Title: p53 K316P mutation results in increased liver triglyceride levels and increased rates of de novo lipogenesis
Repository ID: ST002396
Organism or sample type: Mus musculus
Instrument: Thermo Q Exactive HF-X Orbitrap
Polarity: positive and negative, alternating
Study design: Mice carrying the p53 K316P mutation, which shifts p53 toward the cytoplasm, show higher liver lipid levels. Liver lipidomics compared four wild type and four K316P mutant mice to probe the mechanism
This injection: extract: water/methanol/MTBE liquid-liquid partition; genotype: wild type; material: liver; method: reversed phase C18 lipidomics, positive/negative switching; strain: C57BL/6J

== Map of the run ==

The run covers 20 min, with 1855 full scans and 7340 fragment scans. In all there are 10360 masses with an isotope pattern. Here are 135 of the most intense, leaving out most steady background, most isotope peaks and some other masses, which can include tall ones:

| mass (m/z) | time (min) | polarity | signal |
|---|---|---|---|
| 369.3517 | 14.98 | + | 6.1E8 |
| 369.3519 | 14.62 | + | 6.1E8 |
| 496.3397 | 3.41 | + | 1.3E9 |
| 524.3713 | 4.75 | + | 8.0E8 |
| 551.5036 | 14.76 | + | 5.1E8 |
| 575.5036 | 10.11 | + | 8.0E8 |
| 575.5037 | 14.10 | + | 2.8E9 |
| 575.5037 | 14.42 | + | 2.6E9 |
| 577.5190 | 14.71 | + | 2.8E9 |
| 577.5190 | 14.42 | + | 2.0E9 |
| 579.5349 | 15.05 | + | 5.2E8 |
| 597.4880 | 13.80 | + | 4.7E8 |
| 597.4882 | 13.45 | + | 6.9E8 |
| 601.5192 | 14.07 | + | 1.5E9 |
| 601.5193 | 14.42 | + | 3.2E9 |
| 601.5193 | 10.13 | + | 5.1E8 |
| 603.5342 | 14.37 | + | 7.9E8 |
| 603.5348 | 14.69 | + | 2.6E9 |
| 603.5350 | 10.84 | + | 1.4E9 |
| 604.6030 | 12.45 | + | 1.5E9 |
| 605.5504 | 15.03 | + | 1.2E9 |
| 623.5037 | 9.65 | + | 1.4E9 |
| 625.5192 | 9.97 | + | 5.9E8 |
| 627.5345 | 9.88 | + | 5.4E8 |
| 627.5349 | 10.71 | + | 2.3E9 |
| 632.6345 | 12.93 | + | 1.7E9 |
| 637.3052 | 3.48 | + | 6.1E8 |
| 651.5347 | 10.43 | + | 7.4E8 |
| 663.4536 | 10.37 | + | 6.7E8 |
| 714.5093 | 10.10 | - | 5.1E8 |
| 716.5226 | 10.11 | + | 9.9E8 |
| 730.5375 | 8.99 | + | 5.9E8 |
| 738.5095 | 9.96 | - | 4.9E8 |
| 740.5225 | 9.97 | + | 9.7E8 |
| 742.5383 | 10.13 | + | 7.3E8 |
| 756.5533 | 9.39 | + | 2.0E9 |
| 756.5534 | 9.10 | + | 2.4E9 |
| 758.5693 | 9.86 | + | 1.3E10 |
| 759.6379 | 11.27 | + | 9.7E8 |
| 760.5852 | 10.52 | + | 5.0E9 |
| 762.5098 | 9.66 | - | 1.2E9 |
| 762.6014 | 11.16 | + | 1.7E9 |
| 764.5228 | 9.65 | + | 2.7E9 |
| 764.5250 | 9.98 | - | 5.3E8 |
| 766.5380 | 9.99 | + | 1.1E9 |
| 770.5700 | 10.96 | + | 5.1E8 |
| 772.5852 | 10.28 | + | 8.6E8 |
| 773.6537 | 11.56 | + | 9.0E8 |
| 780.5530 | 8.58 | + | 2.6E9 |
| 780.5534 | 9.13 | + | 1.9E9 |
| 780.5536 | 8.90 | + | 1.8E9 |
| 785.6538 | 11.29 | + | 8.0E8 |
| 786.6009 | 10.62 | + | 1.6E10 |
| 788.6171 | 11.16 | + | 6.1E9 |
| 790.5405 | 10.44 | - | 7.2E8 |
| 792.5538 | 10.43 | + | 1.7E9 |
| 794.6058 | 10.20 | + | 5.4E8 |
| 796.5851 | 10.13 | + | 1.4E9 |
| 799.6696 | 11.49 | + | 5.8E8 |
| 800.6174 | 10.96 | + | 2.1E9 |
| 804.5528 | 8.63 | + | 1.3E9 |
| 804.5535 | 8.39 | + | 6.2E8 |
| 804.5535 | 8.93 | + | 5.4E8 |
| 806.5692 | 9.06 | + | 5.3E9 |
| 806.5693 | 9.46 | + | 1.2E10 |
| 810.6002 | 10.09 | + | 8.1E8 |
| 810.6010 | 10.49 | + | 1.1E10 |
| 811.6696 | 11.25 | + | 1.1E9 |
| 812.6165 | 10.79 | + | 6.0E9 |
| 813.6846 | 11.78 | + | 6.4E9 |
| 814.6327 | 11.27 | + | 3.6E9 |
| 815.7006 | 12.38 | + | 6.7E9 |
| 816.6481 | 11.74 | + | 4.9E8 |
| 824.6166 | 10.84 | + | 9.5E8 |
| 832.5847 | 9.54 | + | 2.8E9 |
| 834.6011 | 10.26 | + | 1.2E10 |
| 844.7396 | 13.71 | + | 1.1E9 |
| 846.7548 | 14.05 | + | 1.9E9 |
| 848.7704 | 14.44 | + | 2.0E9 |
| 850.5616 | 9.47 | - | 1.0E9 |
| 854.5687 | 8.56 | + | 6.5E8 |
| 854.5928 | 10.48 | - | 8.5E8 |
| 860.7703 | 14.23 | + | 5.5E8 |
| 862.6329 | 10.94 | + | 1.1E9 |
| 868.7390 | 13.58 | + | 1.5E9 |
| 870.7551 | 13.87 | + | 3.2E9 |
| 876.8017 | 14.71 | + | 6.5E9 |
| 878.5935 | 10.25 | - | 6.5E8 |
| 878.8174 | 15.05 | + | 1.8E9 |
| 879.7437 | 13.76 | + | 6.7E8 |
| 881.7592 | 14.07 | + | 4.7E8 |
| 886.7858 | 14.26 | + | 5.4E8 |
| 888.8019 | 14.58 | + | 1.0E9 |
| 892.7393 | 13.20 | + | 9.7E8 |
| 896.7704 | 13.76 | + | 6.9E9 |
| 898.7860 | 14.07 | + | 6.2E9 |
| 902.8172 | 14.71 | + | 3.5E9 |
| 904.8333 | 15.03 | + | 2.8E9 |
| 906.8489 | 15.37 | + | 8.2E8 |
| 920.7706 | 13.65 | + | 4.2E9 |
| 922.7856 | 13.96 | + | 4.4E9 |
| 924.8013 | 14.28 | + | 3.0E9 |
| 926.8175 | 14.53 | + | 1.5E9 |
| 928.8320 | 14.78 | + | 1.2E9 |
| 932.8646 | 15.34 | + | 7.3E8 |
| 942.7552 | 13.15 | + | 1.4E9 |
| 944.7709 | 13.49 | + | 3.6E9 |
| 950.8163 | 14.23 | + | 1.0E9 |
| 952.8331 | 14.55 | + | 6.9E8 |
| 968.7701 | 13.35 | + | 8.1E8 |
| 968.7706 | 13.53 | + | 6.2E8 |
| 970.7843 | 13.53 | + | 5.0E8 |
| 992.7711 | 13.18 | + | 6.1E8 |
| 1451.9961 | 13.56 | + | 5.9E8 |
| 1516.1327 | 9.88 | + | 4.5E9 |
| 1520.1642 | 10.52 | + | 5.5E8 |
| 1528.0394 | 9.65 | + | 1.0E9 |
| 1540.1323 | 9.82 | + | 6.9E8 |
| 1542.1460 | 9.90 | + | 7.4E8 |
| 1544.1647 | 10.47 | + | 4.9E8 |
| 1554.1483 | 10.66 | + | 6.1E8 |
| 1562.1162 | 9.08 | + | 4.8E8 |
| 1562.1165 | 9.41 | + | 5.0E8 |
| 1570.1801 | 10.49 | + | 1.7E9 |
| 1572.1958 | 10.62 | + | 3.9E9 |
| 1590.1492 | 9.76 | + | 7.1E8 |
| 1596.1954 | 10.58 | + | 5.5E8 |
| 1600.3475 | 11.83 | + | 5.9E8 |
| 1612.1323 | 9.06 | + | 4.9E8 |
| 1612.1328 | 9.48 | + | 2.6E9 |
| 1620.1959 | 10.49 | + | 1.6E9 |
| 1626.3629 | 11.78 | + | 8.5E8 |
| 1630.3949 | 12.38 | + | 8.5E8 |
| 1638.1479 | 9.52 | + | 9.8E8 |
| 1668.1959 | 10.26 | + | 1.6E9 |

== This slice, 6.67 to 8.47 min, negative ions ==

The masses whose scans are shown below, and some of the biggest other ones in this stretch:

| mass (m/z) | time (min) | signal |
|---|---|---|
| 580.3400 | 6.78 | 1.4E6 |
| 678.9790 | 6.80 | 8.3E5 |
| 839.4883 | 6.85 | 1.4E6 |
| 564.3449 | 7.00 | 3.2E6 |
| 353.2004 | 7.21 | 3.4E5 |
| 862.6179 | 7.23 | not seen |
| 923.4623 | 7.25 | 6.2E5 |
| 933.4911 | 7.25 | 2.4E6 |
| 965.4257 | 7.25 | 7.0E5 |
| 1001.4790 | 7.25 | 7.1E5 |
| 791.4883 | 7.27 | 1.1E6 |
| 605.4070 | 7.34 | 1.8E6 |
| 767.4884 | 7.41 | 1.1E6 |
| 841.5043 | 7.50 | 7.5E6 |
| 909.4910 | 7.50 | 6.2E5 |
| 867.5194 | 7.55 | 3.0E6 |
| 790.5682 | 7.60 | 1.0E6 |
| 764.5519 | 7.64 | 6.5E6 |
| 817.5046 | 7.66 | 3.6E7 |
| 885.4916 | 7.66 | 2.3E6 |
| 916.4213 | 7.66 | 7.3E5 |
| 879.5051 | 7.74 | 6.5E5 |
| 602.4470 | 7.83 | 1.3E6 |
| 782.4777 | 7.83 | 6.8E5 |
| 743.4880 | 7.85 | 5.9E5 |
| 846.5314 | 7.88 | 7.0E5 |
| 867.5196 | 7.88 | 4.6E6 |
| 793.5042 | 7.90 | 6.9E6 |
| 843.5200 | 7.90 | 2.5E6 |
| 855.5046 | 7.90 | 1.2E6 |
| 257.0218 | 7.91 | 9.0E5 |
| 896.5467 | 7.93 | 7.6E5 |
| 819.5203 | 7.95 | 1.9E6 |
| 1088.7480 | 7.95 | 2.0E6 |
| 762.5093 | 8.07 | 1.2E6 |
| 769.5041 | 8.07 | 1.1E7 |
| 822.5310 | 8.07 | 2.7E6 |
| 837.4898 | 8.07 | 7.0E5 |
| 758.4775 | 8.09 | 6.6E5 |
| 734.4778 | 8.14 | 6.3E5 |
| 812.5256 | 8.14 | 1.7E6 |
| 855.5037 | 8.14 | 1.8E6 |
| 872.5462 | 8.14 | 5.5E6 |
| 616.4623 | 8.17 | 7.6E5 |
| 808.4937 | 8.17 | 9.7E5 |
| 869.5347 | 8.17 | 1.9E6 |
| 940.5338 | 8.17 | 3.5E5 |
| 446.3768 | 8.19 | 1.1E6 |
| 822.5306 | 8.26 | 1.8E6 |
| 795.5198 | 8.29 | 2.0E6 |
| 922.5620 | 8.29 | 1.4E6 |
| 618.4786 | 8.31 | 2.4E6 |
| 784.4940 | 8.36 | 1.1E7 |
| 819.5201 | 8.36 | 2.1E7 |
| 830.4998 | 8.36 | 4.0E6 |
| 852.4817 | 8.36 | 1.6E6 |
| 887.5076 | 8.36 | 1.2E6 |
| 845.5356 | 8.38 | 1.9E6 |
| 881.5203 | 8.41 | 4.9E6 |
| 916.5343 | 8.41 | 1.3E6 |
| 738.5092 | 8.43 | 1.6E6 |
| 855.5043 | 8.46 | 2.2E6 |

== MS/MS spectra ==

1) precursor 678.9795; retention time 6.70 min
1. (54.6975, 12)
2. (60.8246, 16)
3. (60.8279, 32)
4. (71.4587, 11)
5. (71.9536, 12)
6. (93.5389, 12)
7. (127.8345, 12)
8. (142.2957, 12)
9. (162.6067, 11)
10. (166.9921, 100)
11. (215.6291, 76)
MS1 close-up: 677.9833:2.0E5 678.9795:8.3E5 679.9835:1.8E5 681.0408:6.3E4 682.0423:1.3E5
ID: Reads as inorganic or metal-containing ion. A better scan would help confirm this. Estimated probability 0.78.

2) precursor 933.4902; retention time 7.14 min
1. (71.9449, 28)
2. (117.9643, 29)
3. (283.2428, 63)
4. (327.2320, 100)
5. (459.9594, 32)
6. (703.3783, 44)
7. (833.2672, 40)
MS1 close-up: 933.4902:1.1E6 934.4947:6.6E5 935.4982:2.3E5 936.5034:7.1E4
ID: Ion formula probably C46H79O15P2-.

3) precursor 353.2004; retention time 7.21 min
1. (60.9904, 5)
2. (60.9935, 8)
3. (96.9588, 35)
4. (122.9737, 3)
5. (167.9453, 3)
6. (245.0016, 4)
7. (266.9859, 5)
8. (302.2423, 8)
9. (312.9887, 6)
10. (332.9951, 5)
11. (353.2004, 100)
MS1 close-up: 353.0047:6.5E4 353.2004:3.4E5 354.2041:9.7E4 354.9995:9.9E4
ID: Ion formula C16H33O6S-; adduct and structure open. Another ion of the same compound would help confirm this.

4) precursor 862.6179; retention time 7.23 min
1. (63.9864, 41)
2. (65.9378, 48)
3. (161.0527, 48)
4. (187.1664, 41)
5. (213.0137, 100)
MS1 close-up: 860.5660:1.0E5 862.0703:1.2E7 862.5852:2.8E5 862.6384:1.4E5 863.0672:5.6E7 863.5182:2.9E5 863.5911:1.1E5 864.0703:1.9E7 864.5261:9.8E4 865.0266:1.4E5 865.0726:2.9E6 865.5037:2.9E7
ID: Ion formula probably C46H89NO11P-.

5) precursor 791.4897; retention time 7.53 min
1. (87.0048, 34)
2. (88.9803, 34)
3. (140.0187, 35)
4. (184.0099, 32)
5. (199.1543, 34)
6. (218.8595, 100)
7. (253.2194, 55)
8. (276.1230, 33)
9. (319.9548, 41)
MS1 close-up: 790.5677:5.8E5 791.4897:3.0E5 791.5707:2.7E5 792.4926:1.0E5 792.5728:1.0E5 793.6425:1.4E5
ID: Ion formula probably C44H72O10P-. A better scan would help confirm this. Some main peaks are unassigned, so the spectrum may be mixed.

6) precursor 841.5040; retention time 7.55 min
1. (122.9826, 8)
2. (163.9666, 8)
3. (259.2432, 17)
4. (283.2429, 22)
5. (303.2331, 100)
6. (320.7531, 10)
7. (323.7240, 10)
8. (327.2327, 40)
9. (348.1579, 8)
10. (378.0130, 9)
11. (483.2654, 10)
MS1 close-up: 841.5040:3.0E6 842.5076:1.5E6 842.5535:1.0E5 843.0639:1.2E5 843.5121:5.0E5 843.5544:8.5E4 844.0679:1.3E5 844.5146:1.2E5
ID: C48H74O10P-; most likely C48H75O10P as [M-H]-. No structure assigned. Estimated probability 0.97.
Assigned peaks:
  259.2432 = C19H31-
  303.2331 = C20H31O2-
  327.2327 = C15H36O5P-

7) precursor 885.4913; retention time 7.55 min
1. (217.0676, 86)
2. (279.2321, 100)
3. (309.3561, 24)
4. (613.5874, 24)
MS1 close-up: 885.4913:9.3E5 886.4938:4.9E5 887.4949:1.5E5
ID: Ion formula probably C47H75NaO12P-.
Assigned peaks:
  217.0676 = C16H9O-
  279.2321 = C16H32NaO2-

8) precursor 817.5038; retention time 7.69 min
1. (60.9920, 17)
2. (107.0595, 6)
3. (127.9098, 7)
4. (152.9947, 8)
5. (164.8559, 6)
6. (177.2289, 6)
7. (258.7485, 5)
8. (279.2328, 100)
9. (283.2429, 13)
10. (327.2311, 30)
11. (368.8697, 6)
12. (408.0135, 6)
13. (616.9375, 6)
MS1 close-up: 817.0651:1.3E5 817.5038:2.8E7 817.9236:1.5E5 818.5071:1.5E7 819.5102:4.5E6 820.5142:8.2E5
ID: C46H74O10P-; most likely C46H75O10P as [M-H]-. No structure assigned. A better scan would help confirm this. Estimated probability 0.93.
Assigned peaks:
  279.2328 = C18H31O2-
  327.2311 = C15H36O5P-

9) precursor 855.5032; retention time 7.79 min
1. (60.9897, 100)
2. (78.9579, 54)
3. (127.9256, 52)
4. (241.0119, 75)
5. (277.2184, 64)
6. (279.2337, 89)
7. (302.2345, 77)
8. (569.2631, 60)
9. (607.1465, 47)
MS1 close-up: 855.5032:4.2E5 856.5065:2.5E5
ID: PI 18:2_18:3, C45H77O13P, [M-H]-; phosphatidylinositol by its class-specific fragments. Chain lengths come from the fragments; sn-positions and double-bond positions are open.
Assigned peaks:
  241.0119 = C6H10O8P-
  277.2184 = C18H29O2-
  279.2337 = C18H31O2-

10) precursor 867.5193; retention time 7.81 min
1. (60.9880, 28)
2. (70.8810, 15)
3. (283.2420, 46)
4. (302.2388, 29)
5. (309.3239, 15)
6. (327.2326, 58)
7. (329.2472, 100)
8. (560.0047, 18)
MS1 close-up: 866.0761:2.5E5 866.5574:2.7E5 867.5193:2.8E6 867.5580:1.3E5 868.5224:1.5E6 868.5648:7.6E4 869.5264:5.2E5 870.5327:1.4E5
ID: Ion formula C50H76O10P-; adduct and structure open. A better scan would help confirm this.

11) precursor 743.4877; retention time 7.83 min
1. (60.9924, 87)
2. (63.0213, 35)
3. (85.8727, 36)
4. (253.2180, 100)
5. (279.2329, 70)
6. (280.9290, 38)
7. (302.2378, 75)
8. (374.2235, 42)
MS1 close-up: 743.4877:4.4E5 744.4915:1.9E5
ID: C40H72O10P-; most likely C40H73O10P as [M-H]-. No structure assigned. Estimated probability 0.90.
Assigned peaks:
  60.9924 = CHO3-
  253.2180 = C16H29O2-
  279.2329 = C18H31O2-

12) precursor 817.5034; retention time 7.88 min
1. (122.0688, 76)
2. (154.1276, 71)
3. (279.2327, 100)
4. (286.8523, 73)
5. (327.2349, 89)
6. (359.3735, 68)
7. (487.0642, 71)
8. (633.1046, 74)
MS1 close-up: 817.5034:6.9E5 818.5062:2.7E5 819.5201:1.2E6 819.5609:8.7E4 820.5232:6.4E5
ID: Ion formula probably C46H74O10P-. Some main peaks are unassigned, so the spectrum may be mixed.

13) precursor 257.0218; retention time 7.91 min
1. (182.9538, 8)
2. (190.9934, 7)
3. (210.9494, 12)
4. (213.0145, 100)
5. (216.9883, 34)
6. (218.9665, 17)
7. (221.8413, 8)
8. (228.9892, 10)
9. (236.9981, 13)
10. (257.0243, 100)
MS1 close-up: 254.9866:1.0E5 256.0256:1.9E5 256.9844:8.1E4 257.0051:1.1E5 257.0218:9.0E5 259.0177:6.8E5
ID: Probably not a sample metabolite as such: nickel adduct ion, NiC6H16N2O3Cl-. A better scan would help confirm this. Estimated probability 0.71.

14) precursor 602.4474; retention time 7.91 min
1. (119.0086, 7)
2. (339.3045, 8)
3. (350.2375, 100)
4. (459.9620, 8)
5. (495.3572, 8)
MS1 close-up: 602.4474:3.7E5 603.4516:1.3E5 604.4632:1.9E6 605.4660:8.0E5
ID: C33H64NO6S-; most likely C33H65NO6S as [M-H]-. No structure assigned. Estimated probability 0.87. Likely class: Fatty Acyls. A better scan would help confirm this.
Assigned peaks:
  350.2375 = C17H36NO4S-

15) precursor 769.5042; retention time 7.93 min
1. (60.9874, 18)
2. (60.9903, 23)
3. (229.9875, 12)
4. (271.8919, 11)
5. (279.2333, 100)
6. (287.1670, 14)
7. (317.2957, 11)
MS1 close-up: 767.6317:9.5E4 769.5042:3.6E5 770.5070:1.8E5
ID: Ion formula probably C42H74O10P-. Estimated probability 0.76.
Assigned peaks:
  279.2333 = C18H31O2-
  287.1670 = C18H23O3-

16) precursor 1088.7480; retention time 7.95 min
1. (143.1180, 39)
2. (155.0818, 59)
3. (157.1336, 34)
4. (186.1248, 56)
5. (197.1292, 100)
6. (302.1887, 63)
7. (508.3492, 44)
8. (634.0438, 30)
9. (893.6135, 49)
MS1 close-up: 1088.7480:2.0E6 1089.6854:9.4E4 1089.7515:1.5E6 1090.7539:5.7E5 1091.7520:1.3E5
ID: Ion formula probably C55H98N11O11-. A better scan would help confirm this. Estimated probability 0.70.
Possible structures for C55H99N11O11 [M-H]- (probability):
  10% CCC1NC(=O)CN(C)C(=O)C(C(C)C)N(C)C(=O)C(CC(C)C)N(C)C(=O)C(CC(C)C)N(C)C(=O)C(C)NC(=O)C(C)NC(=O)C(CC(C)C)N(C)C(=O)C(C(C)C)NC(=O)C(CC(C)C)N(C)C(=O)CN(C)C1=O
  90% something else
Assigned peaks:
  155.0818 = C5H9N5O-•
  186.1248 = C8H16N3O2-
  197.1292 = C8H15N5O-•
  302.1887 = C17H24N3O2-

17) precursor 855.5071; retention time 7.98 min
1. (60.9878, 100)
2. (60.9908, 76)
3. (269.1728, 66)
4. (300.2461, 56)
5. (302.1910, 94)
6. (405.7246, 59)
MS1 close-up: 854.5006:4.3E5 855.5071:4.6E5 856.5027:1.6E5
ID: Ion formula probably C45H76O13P-. A better scan would help confirm this. Some main peaks are unassigned, so the spectrum may be mixed.

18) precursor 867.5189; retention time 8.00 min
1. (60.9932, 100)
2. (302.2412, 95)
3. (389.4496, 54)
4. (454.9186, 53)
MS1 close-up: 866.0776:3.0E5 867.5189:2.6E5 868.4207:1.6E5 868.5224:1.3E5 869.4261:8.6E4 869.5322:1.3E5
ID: Ion formula C50H76O10P-; adduct and structure open. A better scan would help confirm this. Some main peaks are unassigned, so the spectrum may be mixed.

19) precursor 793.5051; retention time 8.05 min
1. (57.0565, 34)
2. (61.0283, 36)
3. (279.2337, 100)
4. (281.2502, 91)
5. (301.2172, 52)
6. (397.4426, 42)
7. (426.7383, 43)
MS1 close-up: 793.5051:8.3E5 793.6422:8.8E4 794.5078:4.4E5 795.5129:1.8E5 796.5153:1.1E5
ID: Ion formula probably C44H74O10P-. Estimated probability 0.81.
Assigned peaks:
  279.2337 = C18H31O2-
  281.2502 = C18H33O2-
  301.2172 = C20H29O2-
  397.4426 = C27H57O-

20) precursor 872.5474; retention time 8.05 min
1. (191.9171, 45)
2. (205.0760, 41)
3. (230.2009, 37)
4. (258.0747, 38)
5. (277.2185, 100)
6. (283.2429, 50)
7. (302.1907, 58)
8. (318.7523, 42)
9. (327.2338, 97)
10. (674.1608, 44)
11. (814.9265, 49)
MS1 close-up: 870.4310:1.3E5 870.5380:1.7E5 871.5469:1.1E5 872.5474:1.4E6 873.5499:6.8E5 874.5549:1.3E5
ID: Tentatively the lipid PC 40:9 (C48H78NO8P, [M+HCOO]-). Estimated probability 0.59.
Assigned peaks:
  205.0760 = C11H11NO3-•
  258.0747 = C11H14O7-•
  277.2185 = C18H29O2-
  302.1907 = C15H29NO3P-
  327.2338 = C22H31O2-

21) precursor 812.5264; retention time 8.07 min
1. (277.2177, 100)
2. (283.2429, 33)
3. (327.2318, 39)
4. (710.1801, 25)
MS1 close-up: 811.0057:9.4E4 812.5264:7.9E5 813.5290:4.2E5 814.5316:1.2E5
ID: C47H75NO8P-; most likely C47H76NO8P as [M-H]-. No structure assigned. Estimated probability 0.81.
Assigned peaks:
  277.2177 = C18H29O2-
  327.2318 = C15H36O5P-

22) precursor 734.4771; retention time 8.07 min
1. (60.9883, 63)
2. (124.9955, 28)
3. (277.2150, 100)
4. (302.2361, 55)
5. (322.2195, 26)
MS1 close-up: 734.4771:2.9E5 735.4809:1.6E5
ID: Ion formula probably C41H69NO8P-.

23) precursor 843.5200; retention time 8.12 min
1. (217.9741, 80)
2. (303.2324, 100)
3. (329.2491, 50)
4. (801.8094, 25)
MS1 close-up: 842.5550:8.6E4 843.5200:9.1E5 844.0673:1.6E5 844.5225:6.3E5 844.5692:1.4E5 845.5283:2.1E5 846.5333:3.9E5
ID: Ion formula probably C48H76O10P-.

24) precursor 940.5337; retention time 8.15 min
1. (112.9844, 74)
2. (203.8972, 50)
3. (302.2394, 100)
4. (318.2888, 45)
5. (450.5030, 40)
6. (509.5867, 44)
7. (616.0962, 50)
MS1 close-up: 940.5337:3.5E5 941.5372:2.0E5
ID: Appears at about the same time as scan 20, and the two masses fit one molecule, C48H78NO8P, as [M+HCOO]- there and [M+HCOO+HCOONa]- here. So this ion is probably C50H80NNaO12P-.

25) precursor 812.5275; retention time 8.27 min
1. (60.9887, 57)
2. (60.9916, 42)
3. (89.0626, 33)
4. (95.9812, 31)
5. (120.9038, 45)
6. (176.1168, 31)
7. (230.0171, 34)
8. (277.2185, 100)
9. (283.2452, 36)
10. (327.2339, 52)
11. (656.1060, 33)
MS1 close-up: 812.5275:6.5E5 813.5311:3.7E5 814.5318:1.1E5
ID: Ion formula probably C47H75NO8P-. Another ion of the same compound would help confirm this.

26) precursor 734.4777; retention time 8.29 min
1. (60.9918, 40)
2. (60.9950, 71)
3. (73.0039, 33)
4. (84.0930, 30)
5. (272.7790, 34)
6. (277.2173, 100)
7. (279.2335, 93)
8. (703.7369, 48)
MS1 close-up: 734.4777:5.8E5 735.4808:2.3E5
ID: Probably PE 36:6, C41H70NO8P, as [M-H]-.

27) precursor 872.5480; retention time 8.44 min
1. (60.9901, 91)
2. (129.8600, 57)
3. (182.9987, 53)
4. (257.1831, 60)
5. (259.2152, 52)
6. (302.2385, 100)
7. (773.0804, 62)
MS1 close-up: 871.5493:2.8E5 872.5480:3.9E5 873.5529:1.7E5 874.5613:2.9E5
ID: Ion formula probably C49H79NO10P-. A better scan would help confirm this. Some main peaks are unassigned, so the spectrum may be mixed.

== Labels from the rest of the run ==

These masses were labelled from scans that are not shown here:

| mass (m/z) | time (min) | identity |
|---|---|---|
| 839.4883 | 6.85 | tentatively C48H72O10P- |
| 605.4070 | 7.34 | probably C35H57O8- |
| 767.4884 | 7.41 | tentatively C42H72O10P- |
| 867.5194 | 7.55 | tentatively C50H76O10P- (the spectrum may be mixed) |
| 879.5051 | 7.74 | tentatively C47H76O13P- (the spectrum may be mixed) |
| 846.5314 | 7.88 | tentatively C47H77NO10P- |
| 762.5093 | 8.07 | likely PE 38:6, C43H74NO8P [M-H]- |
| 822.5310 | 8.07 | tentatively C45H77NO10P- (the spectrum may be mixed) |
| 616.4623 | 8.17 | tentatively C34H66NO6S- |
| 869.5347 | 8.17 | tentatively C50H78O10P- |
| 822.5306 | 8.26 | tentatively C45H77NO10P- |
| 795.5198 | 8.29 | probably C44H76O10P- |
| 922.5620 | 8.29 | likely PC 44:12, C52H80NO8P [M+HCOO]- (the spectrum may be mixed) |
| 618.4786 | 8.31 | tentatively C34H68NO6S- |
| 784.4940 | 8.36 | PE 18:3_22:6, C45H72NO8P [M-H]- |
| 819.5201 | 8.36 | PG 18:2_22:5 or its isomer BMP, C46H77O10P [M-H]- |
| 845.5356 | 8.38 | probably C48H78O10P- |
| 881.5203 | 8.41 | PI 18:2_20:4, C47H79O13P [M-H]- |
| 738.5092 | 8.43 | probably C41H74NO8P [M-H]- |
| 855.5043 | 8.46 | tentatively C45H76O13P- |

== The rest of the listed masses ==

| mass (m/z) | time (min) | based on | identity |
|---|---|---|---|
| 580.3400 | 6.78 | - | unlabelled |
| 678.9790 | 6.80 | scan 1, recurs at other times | probably an inorganic or metal-containing ion (perhaps background, or a peak's tail) |
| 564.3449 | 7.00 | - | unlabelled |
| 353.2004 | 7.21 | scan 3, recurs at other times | probably C16H33O6S- (perhaps background, or a peak's tail) |
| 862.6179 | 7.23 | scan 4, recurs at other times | tentatively C46H89NO11P- (not in the survey scan, so doubtful) (perhaps background, or a peak's tail) |
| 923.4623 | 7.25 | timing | probably [M+Cl]- of the molecule that gives 933.4911 (tentatively C45H78O13P2) |
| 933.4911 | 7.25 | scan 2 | tentatively C46H79O15P2-, which with 923.4623 and 1001.4790 fits [M+HCOO]- of C45H78O13P2 |
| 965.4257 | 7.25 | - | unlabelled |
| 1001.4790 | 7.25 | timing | probably [M+HCOO+HCOONa]- of the molecule that gives 933.4911 (tentatively C45H78O13P2) |
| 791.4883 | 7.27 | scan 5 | tentatively C44H72O10P- (the spectrum may be mixed) |
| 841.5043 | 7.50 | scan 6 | probably C48H75O10P [M-H]- |
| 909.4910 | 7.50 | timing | probably [M-H+HCOONa]- of the molecule that gives 841.5043 (C48H75O10P) |
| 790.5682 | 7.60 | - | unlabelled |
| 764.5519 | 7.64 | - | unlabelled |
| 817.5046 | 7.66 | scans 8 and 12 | probably C46H75O10P [M-H]- |
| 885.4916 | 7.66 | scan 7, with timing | probably [M-H+HCOONa]- of the molecule that gives 817.5046 (C46H75O10P) |
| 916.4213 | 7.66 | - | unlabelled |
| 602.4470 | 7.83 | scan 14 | probably C33H65NO6S [M-H]- |
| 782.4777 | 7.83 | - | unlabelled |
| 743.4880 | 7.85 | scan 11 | probably C40H73O10P [M-H]- |
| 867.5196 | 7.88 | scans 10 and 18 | probably C50H76O10P- |
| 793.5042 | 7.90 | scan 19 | tentatively C44H74O10P- |
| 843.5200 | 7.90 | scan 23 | tentatively C48H76O10P- |
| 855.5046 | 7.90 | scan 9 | PI 18:2_18:3, C45H77O13P [M-H]- |
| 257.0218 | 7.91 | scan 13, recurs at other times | probably a nickel adduct ion (perhaps background, or a peak's tail) |
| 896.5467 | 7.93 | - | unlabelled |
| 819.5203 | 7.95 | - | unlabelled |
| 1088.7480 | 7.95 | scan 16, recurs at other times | tentatively C55H98N11O11- (perhaps background, or a peak's tail) |
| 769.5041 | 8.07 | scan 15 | tentatively C42H74O10P- |
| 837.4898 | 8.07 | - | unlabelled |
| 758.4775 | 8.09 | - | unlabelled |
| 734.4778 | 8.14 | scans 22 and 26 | likely PE 36:6, C41H70NO8P [M-H]- |
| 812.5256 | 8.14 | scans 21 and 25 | probably C47H76NO8P [M-H]- |
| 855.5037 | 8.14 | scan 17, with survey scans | probably an isotope peak of 854.4998, and not the ion that its scan alone suggests |
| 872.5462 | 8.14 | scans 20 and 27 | tentatively PC 40:9, C48H78NO8P [M+HCOO]- |
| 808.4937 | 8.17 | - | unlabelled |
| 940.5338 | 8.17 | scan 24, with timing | probably [M+HCOO+HCOONa]- of the molecule that gives 872.5462 (tentatively PC 40:9) |
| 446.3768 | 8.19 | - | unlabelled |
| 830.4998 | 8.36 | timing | probably [M+HCOO]- of the molecule that gives 784.4940 (PE 18:3_22:6) |
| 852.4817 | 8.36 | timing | probably [M-H+HCOONa]- of the molecule that gives 784.4940 (PE 18:3_22:6) |
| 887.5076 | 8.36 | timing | probably [M-H+HCOONa]- of the molecule that gives 819.5201 (PG 18:2_22:5 or its isomer BMP) |
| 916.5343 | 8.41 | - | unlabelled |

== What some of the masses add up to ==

- At 7.25 min, 3 masses probably come from one molecule, C45H78O13P2: 933.4911 [M+HCOO]-, 923.4623 [M+Cl]- and 1001.4790 [M+HCOO+HCOONa]-.
- At 7.50 min, 2 masses probably come from one molecule, C48H75O10P: 841.5043 [M-H]- and 909.4910 [M-H+HCOONa]-.
- At 7.66 min, 2 masses probably come from one molecule, C46H75O10P: 817.5046 [M-H]- and 885.4916 [M-H+HCOONa]-.
- At 8.14 min, 2 masses probably come from one molecule, tentatively PC 40:9 (C48H78NO8P): 872.5462 [M+HCOO]- and 940.5338 [M+HCOO+HCOONa]-.
- At 8.36 min, 2 masses probably come from one molecule, PG 18:2_22:5 or its isomer BMP (C46H77O10P): 819.5201 [M-H]- and 887.5076 [M-H+HCOONa]-.
- At 8.36 min, 3 masses probably come from one molecule, PE 18:3_22:6 (C45H72NO8P): 784.4940 [M-H]-, 830.4998 [M+HCOO]- and 852.4817 [M-H+HCOONa]-.